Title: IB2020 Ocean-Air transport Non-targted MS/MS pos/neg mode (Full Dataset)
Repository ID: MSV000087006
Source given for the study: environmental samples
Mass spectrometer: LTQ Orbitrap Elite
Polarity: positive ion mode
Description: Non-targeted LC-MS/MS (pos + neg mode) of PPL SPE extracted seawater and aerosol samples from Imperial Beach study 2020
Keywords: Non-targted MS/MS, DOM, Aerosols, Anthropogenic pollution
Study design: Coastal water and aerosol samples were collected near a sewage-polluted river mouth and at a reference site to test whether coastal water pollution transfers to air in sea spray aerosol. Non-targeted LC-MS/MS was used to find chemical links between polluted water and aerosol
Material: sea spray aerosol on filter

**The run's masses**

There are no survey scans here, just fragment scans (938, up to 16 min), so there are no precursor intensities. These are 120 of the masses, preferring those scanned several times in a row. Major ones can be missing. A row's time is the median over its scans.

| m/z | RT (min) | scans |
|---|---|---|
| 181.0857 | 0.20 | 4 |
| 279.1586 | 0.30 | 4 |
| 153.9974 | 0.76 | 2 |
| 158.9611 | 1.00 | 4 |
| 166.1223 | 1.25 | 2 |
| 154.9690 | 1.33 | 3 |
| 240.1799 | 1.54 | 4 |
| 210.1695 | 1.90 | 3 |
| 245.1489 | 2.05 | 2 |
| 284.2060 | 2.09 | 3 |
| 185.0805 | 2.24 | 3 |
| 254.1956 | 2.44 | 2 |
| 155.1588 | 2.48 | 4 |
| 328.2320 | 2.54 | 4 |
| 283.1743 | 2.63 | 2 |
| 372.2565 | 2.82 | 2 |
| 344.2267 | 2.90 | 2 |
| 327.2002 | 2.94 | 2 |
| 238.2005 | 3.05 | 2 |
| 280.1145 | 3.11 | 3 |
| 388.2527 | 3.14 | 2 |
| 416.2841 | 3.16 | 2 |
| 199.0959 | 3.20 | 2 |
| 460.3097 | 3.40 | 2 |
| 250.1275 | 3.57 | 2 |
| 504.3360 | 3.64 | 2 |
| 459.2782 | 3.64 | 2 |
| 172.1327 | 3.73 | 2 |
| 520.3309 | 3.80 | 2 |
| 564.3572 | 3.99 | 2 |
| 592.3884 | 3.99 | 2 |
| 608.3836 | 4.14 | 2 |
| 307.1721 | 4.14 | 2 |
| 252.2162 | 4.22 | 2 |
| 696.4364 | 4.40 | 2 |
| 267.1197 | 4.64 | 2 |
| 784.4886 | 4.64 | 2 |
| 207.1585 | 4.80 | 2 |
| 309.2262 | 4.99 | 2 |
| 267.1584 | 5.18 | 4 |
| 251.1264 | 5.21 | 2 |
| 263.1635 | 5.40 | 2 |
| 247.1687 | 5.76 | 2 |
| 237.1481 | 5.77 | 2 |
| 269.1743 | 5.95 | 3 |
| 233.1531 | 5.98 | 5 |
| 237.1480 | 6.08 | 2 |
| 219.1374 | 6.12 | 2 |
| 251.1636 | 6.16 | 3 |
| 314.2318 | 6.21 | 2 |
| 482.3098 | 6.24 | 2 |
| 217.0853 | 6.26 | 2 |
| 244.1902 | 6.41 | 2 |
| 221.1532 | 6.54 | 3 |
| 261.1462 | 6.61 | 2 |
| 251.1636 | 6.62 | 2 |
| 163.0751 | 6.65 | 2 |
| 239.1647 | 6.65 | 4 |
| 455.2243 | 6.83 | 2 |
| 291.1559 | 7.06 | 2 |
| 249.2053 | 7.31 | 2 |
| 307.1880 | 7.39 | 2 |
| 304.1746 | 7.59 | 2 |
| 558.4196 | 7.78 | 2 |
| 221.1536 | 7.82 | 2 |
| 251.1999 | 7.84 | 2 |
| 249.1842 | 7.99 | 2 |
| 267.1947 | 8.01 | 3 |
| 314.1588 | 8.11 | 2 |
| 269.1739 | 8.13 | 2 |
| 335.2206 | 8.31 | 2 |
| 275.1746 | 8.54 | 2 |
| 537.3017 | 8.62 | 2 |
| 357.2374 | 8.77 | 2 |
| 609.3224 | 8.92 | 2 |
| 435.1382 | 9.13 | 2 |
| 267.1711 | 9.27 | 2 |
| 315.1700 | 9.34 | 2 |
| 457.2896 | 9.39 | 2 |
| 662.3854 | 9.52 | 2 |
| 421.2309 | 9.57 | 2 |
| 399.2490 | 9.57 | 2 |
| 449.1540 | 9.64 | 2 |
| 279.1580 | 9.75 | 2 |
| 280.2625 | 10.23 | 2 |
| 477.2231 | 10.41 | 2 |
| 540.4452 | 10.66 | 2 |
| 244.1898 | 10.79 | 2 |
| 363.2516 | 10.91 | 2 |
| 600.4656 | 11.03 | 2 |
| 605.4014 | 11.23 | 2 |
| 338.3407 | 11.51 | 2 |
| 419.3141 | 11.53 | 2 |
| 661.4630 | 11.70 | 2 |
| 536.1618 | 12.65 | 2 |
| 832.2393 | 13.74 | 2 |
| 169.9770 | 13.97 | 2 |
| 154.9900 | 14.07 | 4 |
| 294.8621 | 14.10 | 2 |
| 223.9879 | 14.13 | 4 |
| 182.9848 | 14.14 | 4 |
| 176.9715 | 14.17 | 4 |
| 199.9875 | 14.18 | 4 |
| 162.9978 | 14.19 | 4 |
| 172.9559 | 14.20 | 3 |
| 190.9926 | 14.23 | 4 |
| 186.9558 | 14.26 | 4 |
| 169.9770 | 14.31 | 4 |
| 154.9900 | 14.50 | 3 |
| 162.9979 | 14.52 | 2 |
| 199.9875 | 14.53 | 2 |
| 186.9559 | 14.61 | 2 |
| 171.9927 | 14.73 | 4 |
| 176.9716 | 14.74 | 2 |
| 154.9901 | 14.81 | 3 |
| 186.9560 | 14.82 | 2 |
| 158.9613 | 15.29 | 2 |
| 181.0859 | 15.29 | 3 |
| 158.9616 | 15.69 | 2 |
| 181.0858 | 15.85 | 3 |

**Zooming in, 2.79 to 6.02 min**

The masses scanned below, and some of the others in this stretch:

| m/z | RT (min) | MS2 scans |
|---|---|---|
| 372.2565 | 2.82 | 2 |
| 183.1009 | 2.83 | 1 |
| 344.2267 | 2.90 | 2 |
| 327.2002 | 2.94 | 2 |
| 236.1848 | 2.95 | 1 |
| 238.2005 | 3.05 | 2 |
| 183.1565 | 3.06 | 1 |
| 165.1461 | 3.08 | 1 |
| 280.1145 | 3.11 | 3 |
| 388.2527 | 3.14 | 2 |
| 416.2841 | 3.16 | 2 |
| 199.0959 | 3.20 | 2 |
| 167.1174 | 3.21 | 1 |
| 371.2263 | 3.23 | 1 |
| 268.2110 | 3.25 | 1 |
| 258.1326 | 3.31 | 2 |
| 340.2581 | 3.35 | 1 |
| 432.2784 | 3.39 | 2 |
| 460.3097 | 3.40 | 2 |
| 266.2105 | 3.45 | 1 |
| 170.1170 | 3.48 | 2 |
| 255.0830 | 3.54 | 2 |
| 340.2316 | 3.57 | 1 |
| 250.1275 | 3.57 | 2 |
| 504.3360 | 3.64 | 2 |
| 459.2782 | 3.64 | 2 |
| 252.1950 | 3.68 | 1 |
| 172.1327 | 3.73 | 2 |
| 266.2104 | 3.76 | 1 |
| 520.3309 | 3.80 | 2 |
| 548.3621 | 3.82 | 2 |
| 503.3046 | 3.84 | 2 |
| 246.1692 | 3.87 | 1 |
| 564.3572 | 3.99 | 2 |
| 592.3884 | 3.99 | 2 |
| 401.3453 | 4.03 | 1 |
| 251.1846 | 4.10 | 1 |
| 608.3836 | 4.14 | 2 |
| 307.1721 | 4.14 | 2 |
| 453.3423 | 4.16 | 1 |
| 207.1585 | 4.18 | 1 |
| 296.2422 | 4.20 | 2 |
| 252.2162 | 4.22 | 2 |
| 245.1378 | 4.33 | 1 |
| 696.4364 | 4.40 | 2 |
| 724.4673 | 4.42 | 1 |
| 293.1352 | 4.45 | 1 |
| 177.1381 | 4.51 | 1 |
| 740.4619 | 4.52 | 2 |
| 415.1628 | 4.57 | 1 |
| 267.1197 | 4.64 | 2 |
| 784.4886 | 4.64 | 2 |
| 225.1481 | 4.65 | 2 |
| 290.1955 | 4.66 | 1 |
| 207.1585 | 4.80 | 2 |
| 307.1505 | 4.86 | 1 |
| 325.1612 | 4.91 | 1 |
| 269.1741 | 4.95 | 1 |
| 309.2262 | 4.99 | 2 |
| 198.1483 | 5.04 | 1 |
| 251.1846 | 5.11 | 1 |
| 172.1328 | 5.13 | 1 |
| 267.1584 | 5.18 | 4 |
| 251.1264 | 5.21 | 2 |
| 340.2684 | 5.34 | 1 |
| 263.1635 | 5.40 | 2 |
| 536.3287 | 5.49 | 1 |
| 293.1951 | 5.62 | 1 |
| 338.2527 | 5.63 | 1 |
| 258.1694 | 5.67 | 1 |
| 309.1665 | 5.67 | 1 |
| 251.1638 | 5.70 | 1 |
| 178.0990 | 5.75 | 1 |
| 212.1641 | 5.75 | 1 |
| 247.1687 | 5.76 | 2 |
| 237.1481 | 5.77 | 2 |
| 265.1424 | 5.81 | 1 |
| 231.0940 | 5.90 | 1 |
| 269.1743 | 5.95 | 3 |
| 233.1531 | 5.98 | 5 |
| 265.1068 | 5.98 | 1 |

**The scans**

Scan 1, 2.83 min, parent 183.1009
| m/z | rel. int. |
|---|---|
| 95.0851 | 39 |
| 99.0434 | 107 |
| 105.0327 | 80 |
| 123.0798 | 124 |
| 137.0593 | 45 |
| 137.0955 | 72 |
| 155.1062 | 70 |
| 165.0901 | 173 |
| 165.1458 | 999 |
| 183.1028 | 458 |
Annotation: C10H15O3+; most likely C10H14O3 as [M+H]+. No structure assigned.

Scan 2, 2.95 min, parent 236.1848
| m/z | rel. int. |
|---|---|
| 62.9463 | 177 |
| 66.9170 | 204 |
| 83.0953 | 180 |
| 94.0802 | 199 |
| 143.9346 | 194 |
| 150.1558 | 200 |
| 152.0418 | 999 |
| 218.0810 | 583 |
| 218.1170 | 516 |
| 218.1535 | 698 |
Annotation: Ion formula probably C11H26NO4+. This ion alone may not settle the call.

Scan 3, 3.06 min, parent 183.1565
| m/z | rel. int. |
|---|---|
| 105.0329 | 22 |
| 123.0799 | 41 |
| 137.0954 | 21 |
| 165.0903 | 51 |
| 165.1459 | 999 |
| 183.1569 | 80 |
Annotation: Precursor loses H2O to 165.1459. Formula: undetermined. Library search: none.

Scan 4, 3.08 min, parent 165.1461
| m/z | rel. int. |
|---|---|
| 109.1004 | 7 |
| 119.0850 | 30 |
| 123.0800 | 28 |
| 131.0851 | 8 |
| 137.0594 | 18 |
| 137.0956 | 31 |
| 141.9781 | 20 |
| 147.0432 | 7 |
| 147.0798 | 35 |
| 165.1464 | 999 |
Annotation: Formula: undetermined. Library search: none.

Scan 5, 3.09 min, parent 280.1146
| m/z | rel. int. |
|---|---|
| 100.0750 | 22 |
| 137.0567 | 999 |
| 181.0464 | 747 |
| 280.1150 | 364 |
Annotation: C12H19NNaO5+; most likely C12H19NO5 as [M+Na]+. No structure assigned. Likely class: Carboxylic acids and derivatives.
Peak formulas, by exact mass: 137.0567: C6H10NaO2+ (loss of C6H9NO3); 181.0464: C7H10NaO4+ (loss of C5H9NO); 280.1150: C12H19NNaO5+ (precursor)

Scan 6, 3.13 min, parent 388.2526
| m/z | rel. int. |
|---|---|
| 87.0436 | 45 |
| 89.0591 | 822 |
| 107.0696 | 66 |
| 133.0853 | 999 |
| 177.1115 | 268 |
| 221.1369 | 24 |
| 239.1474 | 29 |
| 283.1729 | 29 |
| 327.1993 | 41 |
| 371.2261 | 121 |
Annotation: [M+NH4]+ of C16H34O9, probably Octaethylene glycol, OCCOCCOCCOCCOCCOCCOCCOCCO.
Peak formulas, by exact mass: 87.0436: C4H7O2+; 89.0591: C4H9O2+ from *CCOCCO; 107.0696: C4H11O3+ from *OCCOCCO; 133.0853: C6H13O3+ from *CCOCCOCCO; 177.1115: C8H17O4+ from *CCOCCOCCOCCO; 327.1993: C14H31O8+ from *OCCOCCOCCOCCOCCOCCOCCO; 371.2261: C16H35O9+ (loss of NH3)
Structure candidates for C16H34O9 [M+NH4]+, most likely first: Octaethylene glycol, OCCOCCOCCOCCOCCOCCOCCOCCO: 0.89; not listed: 0.11

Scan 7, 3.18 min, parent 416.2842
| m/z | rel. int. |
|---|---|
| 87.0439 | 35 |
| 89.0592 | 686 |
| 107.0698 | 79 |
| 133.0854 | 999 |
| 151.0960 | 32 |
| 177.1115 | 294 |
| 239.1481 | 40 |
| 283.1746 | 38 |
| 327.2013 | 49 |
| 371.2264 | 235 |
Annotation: C18H42NO9+; most likely C18H38O9 as [M+NH4]+. No structure assigned.
Peak formulas, by exact mass: 89.0592: C4H9O2+; 107.0698: C4H11O3+; 133.0854: C6H13O3+; 177.1115: C8H17O4+; 371.2264: C16H35O9+ (loss of C2H7N)
Structure candidates for C18H38O9 [M+NH4]+, most likely first: 3,6,9,12,15,18,21,24-octaoxahexacosan-1-ol, CCOCCOCCOCCOCCOCCOCCOCCOCCO: 0.41; not listed: 0.59

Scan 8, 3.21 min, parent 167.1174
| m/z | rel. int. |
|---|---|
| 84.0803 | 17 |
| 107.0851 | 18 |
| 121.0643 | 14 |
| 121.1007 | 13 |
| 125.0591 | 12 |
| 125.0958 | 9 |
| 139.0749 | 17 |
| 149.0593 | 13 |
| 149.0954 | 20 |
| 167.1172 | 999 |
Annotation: C9H15N2O+; most likely C9H14N2O as [M+H]+. No structure assigned.
Peak formulas, by exact mass: 84.0803: C5H10N+ (loss of C4H5NO); 107.0851: C8H11+ (loss of CH4N2O); 121.0643: C8H9O+ (loss of CH6N2); 125.0958: C8H13O+ (loss of CH2N2); 167.1172: C9H15N2O+ (precursor)

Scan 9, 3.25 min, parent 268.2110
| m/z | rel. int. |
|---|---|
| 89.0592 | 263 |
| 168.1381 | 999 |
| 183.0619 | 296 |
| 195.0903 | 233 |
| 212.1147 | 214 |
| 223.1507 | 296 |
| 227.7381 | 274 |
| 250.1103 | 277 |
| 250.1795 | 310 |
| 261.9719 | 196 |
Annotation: Ion formula probably C12H30NO5+. A better scan would help confirm this.

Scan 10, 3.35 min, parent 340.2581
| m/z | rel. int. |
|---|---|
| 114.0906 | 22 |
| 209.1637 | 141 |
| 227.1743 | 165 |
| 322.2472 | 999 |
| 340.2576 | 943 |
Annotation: [M+H]+ of C18H33N3O3, probably O=C1CCCCCNC(=O)CCCCCNC(=O)CCCCCN1.
Peak formulas, by exact mass: 209.1637: C12H21N2O+ (loss of C6H13NO2); 227.1743: C12H23N2O2+ (loss of C6H11NO); 322.2472: C18H32N3O2+ (loss of H2O); 340.2576: C18H34N3O3+ (precursor)
Structure candidates for C18H33N3O3 [M+H]+, most likely first: O=C1CCCCCNC(=O)CCCCCNC(=O)CCCCCN1: 0.75; not listed: 0.25

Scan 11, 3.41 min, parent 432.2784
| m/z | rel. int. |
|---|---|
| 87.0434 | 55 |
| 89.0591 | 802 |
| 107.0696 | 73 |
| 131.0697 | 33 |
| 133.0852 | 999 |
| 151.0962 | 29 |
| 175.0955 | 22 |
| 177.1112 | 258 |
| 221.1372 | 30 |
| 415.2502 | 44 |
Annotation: [M+NH4]+ of C18H38O10, probably Nonaethylene glycol, OCCOCCOCCOCCOCCOCCOCCOCCOCCO. Likely class: Organooxygen compounds.
Peak formulas, by exact mass: 87.0434: C4H7O2+; 89.0591: C4H9O2+ from *CCOCCO; 107.0696: C4H11O3+ from *OCCOCCO; 133.0852: C6H13O3+ from *CCOCCOCCO; 177.1112: C8H17O4+ from *CCOCCOCCOCCO
Structure candidates for C18H38O10 [M+NH4]+, most likely first: Nonaethylene glycol, OCCOCCOCCOCCOCCOCCOCCOCCOCCO: 0.88; not listed: 0.12

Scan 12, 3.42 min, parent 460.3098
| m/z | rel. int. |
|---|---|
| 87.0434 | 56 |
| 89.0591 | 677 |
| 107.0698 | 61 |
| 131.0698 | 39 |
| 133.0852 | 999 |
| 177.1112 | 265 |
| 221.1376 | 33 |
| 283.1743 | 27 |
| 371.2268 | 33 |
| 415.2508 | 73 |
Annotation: Tentatively PEG-10EO, CCOCCOCCOCCOCCOCCOCCOCCOCCOCCO (C20H42O10, [M+NH4]+). Likely class: Organooxygen compounds.
Peak formulas, by exact mass: 87.0434: C4H7O2+; 89.0591: C4H9O2+; 107.0698: C4H11O3+; 133.0852: C6H13O3+; 177.1112: C8H17O4+
Structure candidates for C20H42O10 [M+NH4]+, most likely first: PEG-10EO, CCOCCOCCOCCOCCOCCOCCOCCOCCOCCO: 0.54; not listed: 0.46

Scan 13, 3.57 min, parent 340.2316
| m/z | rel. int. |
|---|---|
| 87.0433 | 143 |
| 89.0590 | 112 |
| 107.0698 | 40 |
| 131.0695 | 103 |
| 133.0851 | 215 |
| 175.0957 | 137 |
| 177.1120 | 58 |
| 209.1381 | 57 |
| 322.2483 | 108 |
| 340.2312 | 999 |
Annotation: C15H34NO7+; most likely C15H30O7 as [M+NH4]+. No structure assigned. A better scan would help confirm this.
Peak formulas, by exact mass: 87.0433: C4H7O2+; 89.0590: C4H9O2+; 107.0698: C4H11O3+; 131.0695: C6H11O3+; 133.0851: C6H13O3+; 175.0957: C8H15O4+; 177.1120: C8H17O4+ (loss of C7H17NO3); 209.1381: C9H21O5+ (loss of C6H13NO2); 340.2312: C15H34NO7+ (precursor)

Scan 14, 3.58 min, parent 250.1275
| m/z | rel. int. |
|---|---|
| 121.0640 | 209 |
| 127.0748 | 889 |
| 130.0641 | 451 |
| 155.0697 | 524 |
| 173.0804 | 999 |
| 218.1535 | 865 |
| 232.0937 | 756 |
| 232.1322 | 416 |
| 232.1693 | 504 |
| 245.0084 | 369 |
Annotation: Ion formula C10H20NO6+; adduct and structure open. A better scan would help confirm this.
Peak formulas, by exact mass: 121.0640: C8H9O+; 127.0748: C7H11O2+ (loss of C3H9NO4); 155.0697: C8H11O3+; 173.0804: C8H13O4+ (loss of C2H7NO2)

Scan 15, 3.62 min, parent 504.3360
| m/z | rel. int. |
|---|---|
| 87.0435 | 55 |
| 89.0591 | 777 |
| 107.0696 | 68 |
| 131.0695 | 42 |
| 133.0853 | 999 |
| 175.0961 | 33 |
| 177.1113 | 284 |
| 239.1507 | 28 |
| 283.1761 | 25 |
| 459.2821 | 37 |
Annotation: Tentatively CCOCCOCCOCCOCCOCCOCCOCCOCCOCCOCCO (C22H46O11, [M+NH4]+).
Peak formulas, by exact mass: 87.0435: C4H7O2+; 89.0591: C4H9O2+; 107.0696: C4H11O3+; 131.0695: C6H11O3+; 133.0853: C6H13O3+; 177.1113: C8H17O4+
Structure candidates for C22H46O11 [M+NH4]+, most likely first: CCOCCOCCOCCOCCOCCOCCOCCOCCOCCOCCO: 0.64; OCCOCCOCCOCCOCCCCOCCOCCOCCOCCOCCO: 0.03; not listed: 0.33

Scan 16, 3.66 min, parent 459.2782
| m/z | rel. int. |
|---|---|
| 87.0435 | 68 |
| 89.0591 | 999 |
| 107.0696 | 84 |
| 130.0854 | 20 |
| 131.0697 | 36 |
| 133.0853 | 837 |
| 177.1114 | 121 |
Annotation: [M+H]+ of C20H42O11, probably decaethylene glycol, OCCOCCOCCOCCOCCOCCOCCOCCOCCOCCO. Likely class: Organooxygen compounds.
Peak formulas, by exact mass: 87.0435: C4H7O2+; 89.0591: C4H9O2+ from *CCOCCO; 107.0696: C4H11O3+ from *OCCOCCO; 133.0853: C6H13O3+ from *CCOCCOCCO; 177.1114: C8H17O4+ from *CCOCCOCCOCCO
Structure candidates for C20H42O11 [M+H]+, most likely first: decaethylene glycol, OCCOCCOCCOCCOCCOCCOCCOCCOCCOCCO: 0.72; not listed: 0.28

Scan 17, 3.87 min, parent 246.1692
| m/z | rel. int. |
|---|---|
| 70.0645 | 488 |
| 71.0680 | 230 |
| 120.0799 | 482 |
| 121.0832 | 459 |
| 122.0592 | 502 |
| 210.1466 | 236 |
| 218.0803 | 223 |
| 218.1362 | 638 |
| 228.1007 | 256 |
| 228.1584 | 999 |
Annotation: Ion formula C12H24NO4+; adduct and structure open.

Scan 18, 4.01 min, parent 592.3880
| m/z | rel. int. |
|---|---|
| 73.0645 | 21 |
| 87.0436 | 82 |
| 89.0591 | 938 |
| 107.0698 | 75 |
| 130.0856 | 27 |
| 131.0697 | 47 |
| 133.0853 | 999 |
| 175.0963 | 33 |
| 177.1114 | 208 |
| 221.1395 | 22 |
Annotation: C26H58NO13+; most likely C26H54O13 as [M+NH4]+. No structure assigned. Likely class: Organooxygen compounds.
Peak formulas, by exact mass: 87.0436: C4H7O2+; 89.0591: C4H9O2+; 107.0698: C4H11O3+; 131.0697: C6H11O3+; 133.0853: C6H13O3+; 177.1114: C8H17O4+
Structure candidates for C26H54O13 [M+NH4]+, most likely first: CCOCCOCCOCCOCCOCCOCCOCCOCCOCCOCCOCCOCCO: 0.43; OCCOCCOCCOCCOCCOCCCCOCCOCCOCCOCCOCCOCCO: 0.05; not listed: 0.52

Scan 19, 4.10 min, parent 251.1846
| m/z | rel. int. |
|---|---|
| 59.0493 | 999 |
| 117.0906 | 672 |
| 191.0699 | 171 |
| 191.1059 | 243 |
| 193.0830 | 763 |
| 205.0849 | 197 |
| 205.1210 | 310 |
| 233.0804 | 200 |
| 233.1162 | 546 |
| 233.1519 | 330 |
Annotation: C12H27O5+; most likely C12H26O5 as [M+H]+. No structure assigned.

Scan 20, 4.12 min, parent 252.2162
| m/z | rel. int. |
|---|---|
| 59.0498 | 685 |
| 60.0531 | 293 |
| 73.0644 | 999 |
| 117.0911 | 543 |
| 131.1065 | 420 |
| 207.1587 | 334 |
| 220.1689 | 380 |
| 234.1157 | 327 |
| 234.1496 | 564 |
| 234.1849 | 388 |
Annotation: C12H30NO4+; most likely C12H26O4 as [M+NH4]+. No structure assigned.

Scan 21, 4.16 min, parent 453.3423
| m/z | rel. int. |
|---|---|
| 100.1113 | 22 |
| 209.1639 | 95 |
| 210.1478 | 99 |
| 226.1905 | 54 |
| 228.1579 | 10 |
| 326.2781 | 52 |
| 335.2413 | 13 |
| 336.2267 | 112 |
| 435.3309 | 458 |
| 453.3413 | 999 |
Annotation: Tentatively O=C1CCCCC(=O)NCCCCCCNC(=O)CCCCC(=O)NCCCCCCN1 (C24H44N4O4, [M+H]+). Likely class: Lactams.
Peak formulas, by exact mass: 100.1113: C6H14N+; 209.1639: C12H21N2O+; 210.1478: C12H20NO2+; 226.1905: C12H24N3O+; 326.2781: C18H36N3O2+ (loss of C6H9NO2); 336.2267: C18H30N3O3+ (loss of C6H15NO); 435.3309: C24H43N4O3+ (loss of H2O); 453.3413: C24H45N4O4+ (precursor)
Structure candidates for C24H44N4O4 [M+H]+, most likely first: O=C1CCCCC(=O)NCCCCCCNC(=O)CCCCC(=O)NCCCCCCN1: 0.63; O=C1CCCCCNC(=O)CCCCCNC(=O)CCCCCNC(=O)CCCCCN1: 0.08; not listed: 0.29

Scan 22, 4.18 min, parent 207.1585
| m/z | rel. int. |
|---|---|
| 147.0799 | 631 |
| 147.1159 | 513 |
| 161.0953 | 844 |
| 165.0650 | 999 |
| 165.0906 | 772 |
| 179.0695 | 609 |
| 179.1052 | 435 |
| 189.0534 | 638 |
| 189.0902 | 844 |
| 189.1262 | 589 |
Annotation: Ion formula C10H23O4+; adduct and structure open. A better scan would help confirm this.

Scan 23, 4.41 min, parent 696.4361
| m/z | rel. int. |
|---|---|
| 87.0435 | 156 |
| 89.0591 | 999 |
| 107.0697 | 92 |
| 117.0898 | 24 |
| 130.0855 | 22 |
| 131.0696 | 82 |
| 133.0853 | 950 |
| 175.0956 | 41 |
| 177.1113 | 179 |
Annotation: [M+NH4]+ of C30H62O16, probably HO-PEG15-OH, OCCOCCOCCOCCOCCOCCOCCOCCOCCOCCOCCOCCOCCOCCOCCO.
Peak formulas, by exact mass: 87.0435: C4H7O2+; 89.0591: C4H9O2+ from *CCOCCO; 107.0697: C4H11O3+ from *OCCOCCO; 131.0696: C6H11O3+; 133.0853: C6H13O3+ from *CCOCCOCCO; 175.0956: C8H15O4+; 177.1113: C8H17O4+ from *CCOCCOCCOCCO
Structure candidates for C30H62O16 [M+NH4]+, most likely first: HO-PEG15-OH, OCCOCCOCCOCCOCCOCCOCCOCCOCCOCCOCCOCCOCCOCCOCCO: 0.89; not listed: 0.11

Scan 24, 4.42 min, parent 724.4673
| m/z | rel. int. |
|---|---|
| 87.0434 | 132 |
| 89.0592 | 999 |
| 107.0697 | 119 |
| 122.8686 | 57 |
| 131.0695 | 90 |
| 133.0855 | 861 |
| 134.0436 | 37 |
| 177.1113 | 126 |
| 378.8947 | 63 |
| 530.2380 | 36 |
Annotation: Ion formula probably C32H70NO16+.
Peak formulas, by exact mass: 87.0434: C4H7O2+; 89.0592: C4H9O2+; 107.0697: C4H11O3+; 131.0695: C6H11O3+; 133.0855: C6H13O3+; 177.1113: C8H17O4+
Structure candidates for C32H66O16 [M+NH4]+, most likely first: OCCOCCOCCOCCOCCOCCOCCOCCCCOCCOCCOCCOCCOCCOCCOCCO (in silico): 0.11; CCOCCOCCOCCOCCOCCOCCOCCOCCOCCOCCOCCOCCOCCOCCOCCO: 0.04; not listed: 0.85

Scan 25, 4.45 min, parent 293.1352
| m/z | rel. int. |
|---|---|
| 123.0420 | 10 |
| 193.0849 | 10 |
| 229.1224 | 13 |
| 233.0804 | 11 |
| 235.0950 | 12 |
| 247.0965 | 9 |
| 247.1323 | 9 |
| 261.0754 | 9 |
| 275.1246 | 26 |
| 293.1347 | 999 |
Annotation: Ion formula probably C14H22NaO5+. This ion alone may not settle the call.

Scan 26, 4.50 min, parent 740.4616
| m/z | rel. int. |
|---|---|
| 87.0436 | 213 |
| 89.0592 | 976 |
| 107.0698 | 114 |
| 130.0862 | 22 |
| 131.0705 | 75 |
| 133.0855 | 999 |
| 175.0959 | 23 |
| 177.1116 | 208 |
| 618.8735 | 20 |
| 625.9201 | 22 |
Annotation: [M+NH4]+ of C32H66O17, probably HO-PEG16-OH, OCCOCCOCCOCCOCCOCCOCCOCCOCCOCCOCCOCCOCCOCCOCCOCCO.
Peak formulas, by exact mass: 87.0436: C4H7O2+; 89.0592: C4H9O2+ from *CCOCCO; 107.0698: C4H11O3+ from *OCCOCCO; 131.0705: C6H11O3+; 133.0855: C6H13O3+ from *CCOCCOCCO; 177.1116: C8H17O4+ from *CCOCCOCCOCCO
Structure candidates for C32H66O17 [M+NH4]+, most likely first: HO-PEG16-OH, OCCOCCOCCOCCOCCOCCOCCOCCOCCOCCOCCOCCOCCOCCOCCOCCO: 0.83; not listed: 0.17

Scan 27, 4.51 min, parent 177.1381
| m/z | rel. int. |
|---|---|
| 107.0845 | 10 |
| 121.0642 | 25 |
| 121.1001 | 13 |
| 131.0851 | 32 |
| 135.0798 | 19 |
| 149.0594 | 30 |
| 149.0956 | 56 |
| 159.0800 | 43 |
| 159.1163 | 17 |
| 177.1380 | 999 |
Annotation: Ion formula probably C11H17N2+. This ion alone may not settle the call.

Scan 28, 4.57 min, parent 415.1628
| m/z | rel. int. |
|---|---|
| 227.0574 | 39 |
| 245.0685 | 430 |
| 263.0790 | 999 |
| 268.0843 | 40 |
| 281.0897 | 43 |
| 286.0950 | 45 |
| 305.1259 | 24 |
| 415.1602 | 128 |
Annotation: Likely metal adduct ion.

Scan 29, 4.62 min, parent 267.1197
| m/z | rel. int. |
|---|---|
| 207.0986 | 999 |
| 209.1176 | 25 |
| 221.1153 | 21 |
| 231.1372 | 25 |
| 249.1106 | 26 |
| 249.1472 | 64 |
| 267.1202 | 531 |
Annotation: Ion formula probably C12H20NaO5+. Possibly formed in the source.
Peak formulas, by exact mass: 207.0986: C10H16NaO3+ (loss of C2H4O2); 267.1202: C12H20NaO5+ (precursor)

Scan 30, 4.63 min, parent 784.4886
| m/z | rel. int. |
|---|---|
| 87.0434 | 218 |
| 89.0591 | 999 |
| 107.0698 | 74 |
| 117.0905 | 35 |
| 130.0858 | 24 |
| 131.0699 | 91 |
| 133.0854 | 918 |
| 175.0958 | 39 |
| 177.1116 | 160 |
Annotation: [M+NH4]+ of C34H70O18, probably HO-PEG17-OH, OCCOCCOCCOCCOCCOCCOCCOCCOCCOCCOCCOCCOCCOCCOCCOCCOCCO.
Peak formulas, by exact mass: 87.0434: C4H7O2+; 89.0591: C4H9O2+ from *CCOCCO; 107.0698: C4H11O3+ from *OCCOCCO; 131.0699: C6H11O3+; 133.0854: C6H13O3+ from *CCOCCOCCO; 177.1116: C8H17O4+ from *CCOCCOCCOCCO
Structure candidates for C34H70O18 [M+NH4]+, most likely first: HO-PEG17-OH, OCCOCCOCCOCCOCCOCCOCCOCCOCCOCCOCCOCCOCCOCCOCCOCCOCCO: 0.87; not listed: 0.13

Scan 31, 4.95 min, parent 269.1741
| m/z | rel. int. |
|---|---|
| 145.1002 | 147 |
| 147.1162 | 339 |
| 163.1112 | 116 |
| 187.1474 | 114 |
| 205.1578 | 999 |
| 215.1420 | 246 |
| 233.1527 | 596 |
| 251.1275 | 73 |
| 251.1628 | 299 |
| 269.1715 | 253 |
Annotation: C15H25O4+; most likely C15H24O4 as [M+H]+. No structure assigned.
Peak formulas, by exact mass: 145.1002: C11H13+; 147.1162: C11H15+ (loss of C4H10O4); 163.1112: C11H15O+ (loss of C4H10O3); 187.1474: C14H19+; 205.1578: C14H21O+ (loss of CH2O2 + H2O); 215.1420: C15H19O+ (loss of 3 H2O); 233.1527: C15H21O2+ (loss of 2 H2O); 251.1628: C15H23O3+ (loss of H2O); 269.1715: C15H25O4+ (precursor)

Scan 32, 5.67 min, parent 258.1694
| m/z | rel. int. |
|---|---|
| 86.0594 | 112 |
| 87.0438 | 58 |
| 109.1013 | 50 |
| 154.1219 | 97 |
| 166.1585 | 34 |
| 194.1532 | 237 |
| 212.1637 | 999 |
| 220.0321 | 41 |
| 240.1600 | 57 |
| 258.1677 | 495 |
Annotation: Ion formula C13H24NO4+; adduct and structure open.
Peak formulas, by exact mass: 86.0594: C4H8NO+ (loss of C9H16O3); 87.0438: C4H7O2+ (loss of C9H17NO2); 109.1013: C8H13+ (loss of C5H11NO4); 154.1219: C9H16NO+ (loss of C4H8O3); 194.1532: C12H20NO+ (loss of CH2O2 + H2O); 212.1637: C12H22NO2+ (loss of CH2O2); 258.1677: C13H24NO4+ (precursor)

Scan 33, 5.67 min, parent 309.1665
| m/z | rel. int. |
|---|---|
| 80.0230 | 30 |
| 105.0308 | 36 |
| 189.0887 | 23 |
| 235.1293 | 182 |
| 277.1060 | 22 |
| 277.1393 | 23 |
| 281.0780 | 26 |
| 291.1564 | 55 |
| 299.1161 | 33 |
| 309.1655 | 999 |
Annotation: Ion formula C15H26NaO5+; adduct and structure open. Possibly formed in the source.
Peak formulas, by exact mass: 105.0308: C5H6NaO+; 189.0887: C10H14NaO2+ (loss of C5H12O3); 235.1293: C12H20NaO3+ (loss of C3H6O2); 277.1393: C14H22NaO4+ (loss of CH4O); 291.1564: C15H24NaO4+ (loss of H2O); 309.1655: C15H26NaO5+ (precursor)

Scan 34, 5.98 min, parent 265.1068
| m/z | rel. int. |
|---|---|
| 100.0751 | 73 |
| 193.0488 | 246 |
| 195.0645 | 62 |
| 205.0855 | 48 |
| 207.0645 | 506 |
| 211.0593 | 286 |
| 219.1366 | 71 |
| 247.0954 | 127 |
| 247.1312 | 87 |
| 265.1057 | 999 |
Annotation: Ion formula C14H17O5+; adduct and structure open.
Peak formulas, by exact mass: 193.0488: C10H9O4+ (loss of C4H8O); 195.0645: C10H11O4+ (loss of C4H6O); 205.0855: C12H13O3+ (loss of C2H4O2); 207.0645: C11H11O4+ (loss of C3H6O); 211.0593: C10H11O5+ (loss of C4H6); 247.0954: C14H15O4+ (loss of H2O); 265.1057: C14H17O5+ (precursor)

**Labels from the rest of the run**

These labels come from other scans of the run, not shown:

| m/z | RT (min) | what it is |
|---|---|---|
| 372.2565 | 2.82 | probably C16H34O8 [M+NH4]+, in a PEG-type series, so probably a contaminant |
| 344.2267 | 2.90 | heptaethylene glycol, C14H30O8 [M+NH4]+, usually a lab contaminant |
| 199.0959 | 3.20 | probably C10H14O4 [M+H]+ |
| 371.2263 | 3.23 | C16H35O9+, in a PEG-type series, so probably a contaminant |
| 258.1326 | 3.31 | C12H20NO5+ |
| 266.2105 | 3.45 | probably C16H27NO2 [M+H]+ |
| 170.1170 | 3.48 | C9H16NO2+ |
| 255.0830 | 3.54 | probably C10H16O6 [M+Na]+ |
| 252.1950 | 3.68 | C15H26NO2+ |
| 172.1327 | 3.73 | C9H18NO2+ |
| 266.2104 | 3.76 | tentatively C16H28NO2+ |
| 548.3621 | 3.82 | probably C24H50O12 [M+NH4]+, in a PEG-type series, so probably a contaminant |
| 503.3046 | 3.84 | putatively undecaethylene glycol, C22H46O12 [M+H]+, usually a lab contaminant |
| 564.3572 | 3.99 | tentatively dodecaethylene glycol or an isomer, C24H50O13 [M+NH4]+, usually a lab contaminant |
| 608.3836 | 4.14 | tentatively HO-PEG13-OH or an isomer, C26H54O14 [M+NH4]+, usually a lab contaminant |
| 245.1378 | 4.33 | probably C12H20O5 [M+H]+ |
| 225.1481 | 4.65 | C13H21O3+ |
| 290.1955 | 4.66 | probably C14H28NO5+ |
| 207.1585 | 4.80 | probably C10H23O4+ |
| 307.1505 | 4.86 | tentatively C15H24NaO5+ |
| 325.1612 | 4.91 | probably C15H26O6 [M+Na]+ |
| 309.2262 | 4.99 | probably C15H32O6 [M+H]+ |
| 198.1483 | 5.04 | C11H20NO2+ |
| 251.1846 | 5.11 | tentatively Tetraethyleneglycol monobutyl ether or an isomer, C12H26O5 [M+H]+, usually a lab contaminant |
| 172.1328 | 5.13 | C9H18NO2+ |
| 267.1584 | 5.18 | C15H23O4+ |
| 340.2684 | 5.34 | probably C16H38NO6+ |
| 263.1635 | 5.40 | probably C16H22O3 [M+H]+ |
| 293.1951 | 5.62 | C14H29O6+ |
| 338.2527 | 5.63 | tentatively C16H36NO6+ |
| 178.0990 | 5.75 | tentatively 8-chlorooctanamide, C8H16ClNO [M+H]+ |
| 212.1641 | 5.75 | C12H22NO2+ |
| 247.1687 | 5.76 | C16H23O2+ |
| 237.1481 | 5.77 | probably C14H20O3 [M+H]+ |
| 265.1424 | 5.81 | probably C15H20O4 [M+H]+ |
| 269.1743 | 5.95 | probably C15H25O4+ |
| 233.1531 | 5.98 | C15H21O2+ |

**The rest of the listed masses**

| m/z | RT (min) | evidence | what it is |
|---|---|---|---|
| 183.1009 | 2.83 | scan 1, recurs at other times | probably C10H14O3 [M+H]+ (perhaps background, or a peak's tail) |
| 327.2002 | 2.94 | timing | probably [M+H]+ of the molecule that gives 344.2267 (heptaethylene glycol), usually a lab contaminant |
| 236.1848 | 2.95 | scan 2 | tentatively C11H26NO4+ |
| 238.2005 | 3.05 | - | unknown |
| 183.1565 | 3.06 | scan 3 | unknown |
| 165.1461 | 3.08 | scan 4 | unknown |
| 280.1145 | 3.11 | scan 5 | probably C12H19NO5 [M+Na]+ |
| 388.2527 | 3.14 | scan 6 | likely Octaethylene glycol, C16H34O9 [M+NH4]+, usually a lab contaminant |
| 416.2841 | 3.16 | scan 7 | probably C18H38O9 [M+NH4]+, in a PEG-type series, so probably a contaminant |
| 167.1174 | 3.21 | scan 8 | probably C9H14N2O [M+H]+ |
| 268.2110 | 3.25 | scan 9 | tentatively C12H30NO5+ |
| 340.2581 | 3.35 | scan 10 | likely O=C1CCCCCNC(=O)CCCCCNC(=O)CCCCCN1, C18H33N3O3 [M+H]+, usually a lab contaminant |
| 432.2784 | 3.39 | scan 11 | likely Nonaethylene glycol, C18H38O10 [M+NH4]+, usually a lab contaminant |
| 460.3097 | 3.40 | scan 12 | tentatively PEG-10EO, C20H42O10 [M+NH4]+, usually a lab contaminant |
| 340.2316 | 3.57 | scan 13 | probably C15H30O7 [M+NH4]+ |
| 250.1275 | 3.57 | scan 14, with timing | probably [M+NH4]+ of the molecule that gives 255.0830 (C10H16O6) |
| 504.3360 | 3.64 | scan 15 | tentatively CCOCCOCCOCCOCCOCCOCCOCCOCCOCCOCCO, C22H46O11 [M+NH4]+, usually a lab contaminant |
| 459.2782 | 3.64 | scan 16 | likely decaethylene glycol, C20H42O11 [M+H]+, usually a lab contaminant |
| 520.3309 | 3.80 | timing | probably [M+NH4]+ of the molecule that gives 503.3046 (putatively undecaethylene glycol), usually a lab contaminant |
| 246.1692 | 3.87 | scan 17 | probably C12H24NO4+ |
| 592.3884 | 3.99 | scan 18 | probably C26H54O13 [M+NH4]+, in a PEG-type series, so probably a contaminant |
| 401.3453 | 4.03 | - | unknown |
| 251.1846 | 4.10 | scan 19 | probably C12H26O5 [M+H]+ |
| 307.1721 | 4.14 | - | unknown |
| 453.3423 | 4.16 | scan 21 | tentatively O=C1CCCCC(=O)NCCCCCCNC(=O)CCCCC(=O)NCCCCCCN1, C24H44N4O4 [M+H]+, usually a lab contaminant |
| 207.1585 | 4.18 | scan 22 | probably C10H23O4+ |
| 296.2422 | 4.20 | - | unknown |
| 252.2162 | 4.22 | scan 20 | probably C12H26O4 [M+NH4]+ |
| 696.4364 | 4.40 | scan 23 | likely HO-PEG15-OH, C30H62O16 [M+NH4]+, usually a lab contaminant |
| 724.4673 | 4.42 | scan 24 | tentatively C32H70NO16+ |
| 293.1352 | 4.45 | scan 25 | tentatively C14H22NaO5+ |
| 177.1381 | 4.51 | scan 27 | tentatively C11H17N2+ |
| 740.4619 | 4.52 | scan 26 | likely HO-PEG16-OH, C32H66O17 [M+NH4]+, usually a lab contaminant |
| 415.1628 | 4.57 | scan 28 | probably a metal adduct ion |
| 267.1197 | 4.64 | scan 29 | tentatively C12H20NaO5+ |
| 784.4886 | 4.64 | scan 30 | likely HO-PEG17-OH, C34H70O18 [M+NH4]+, usually a lab contaminant |
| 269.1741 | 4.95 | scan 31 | probably C15H24O4 [M+H]+ |
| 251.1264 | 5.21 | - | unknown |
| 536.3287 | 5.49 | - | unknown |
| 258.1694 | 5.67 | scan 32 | C13H24NO4+ |
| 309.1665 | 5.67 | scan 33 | probably C15H26NaO5+ |
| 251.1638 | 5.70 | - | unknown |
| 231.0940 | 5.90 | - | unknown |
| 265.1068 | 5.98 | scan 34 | C14H17O5+ |

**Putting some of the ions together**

- At 2.90 min, 2 masses probably come from one molecule, heptaethylene glycol (C14H30O8), usually a lab contaminant: 344.2267 [M+NH4]+ and 327.2002 [M+H]+.
- At 3.54 min, 2 masses probably come from one molecule, C10H16O6: 255.0830 [M+Na]+ and 250.1275 [M+NH4]+.
- At 3.84 min, 2 masses probably come from one molecule, putatively undecaethylene glycol (C22H46O12), usually a lab contaminant: 503.3046 [M+H]+ and 520.3309 [M+NH4]+.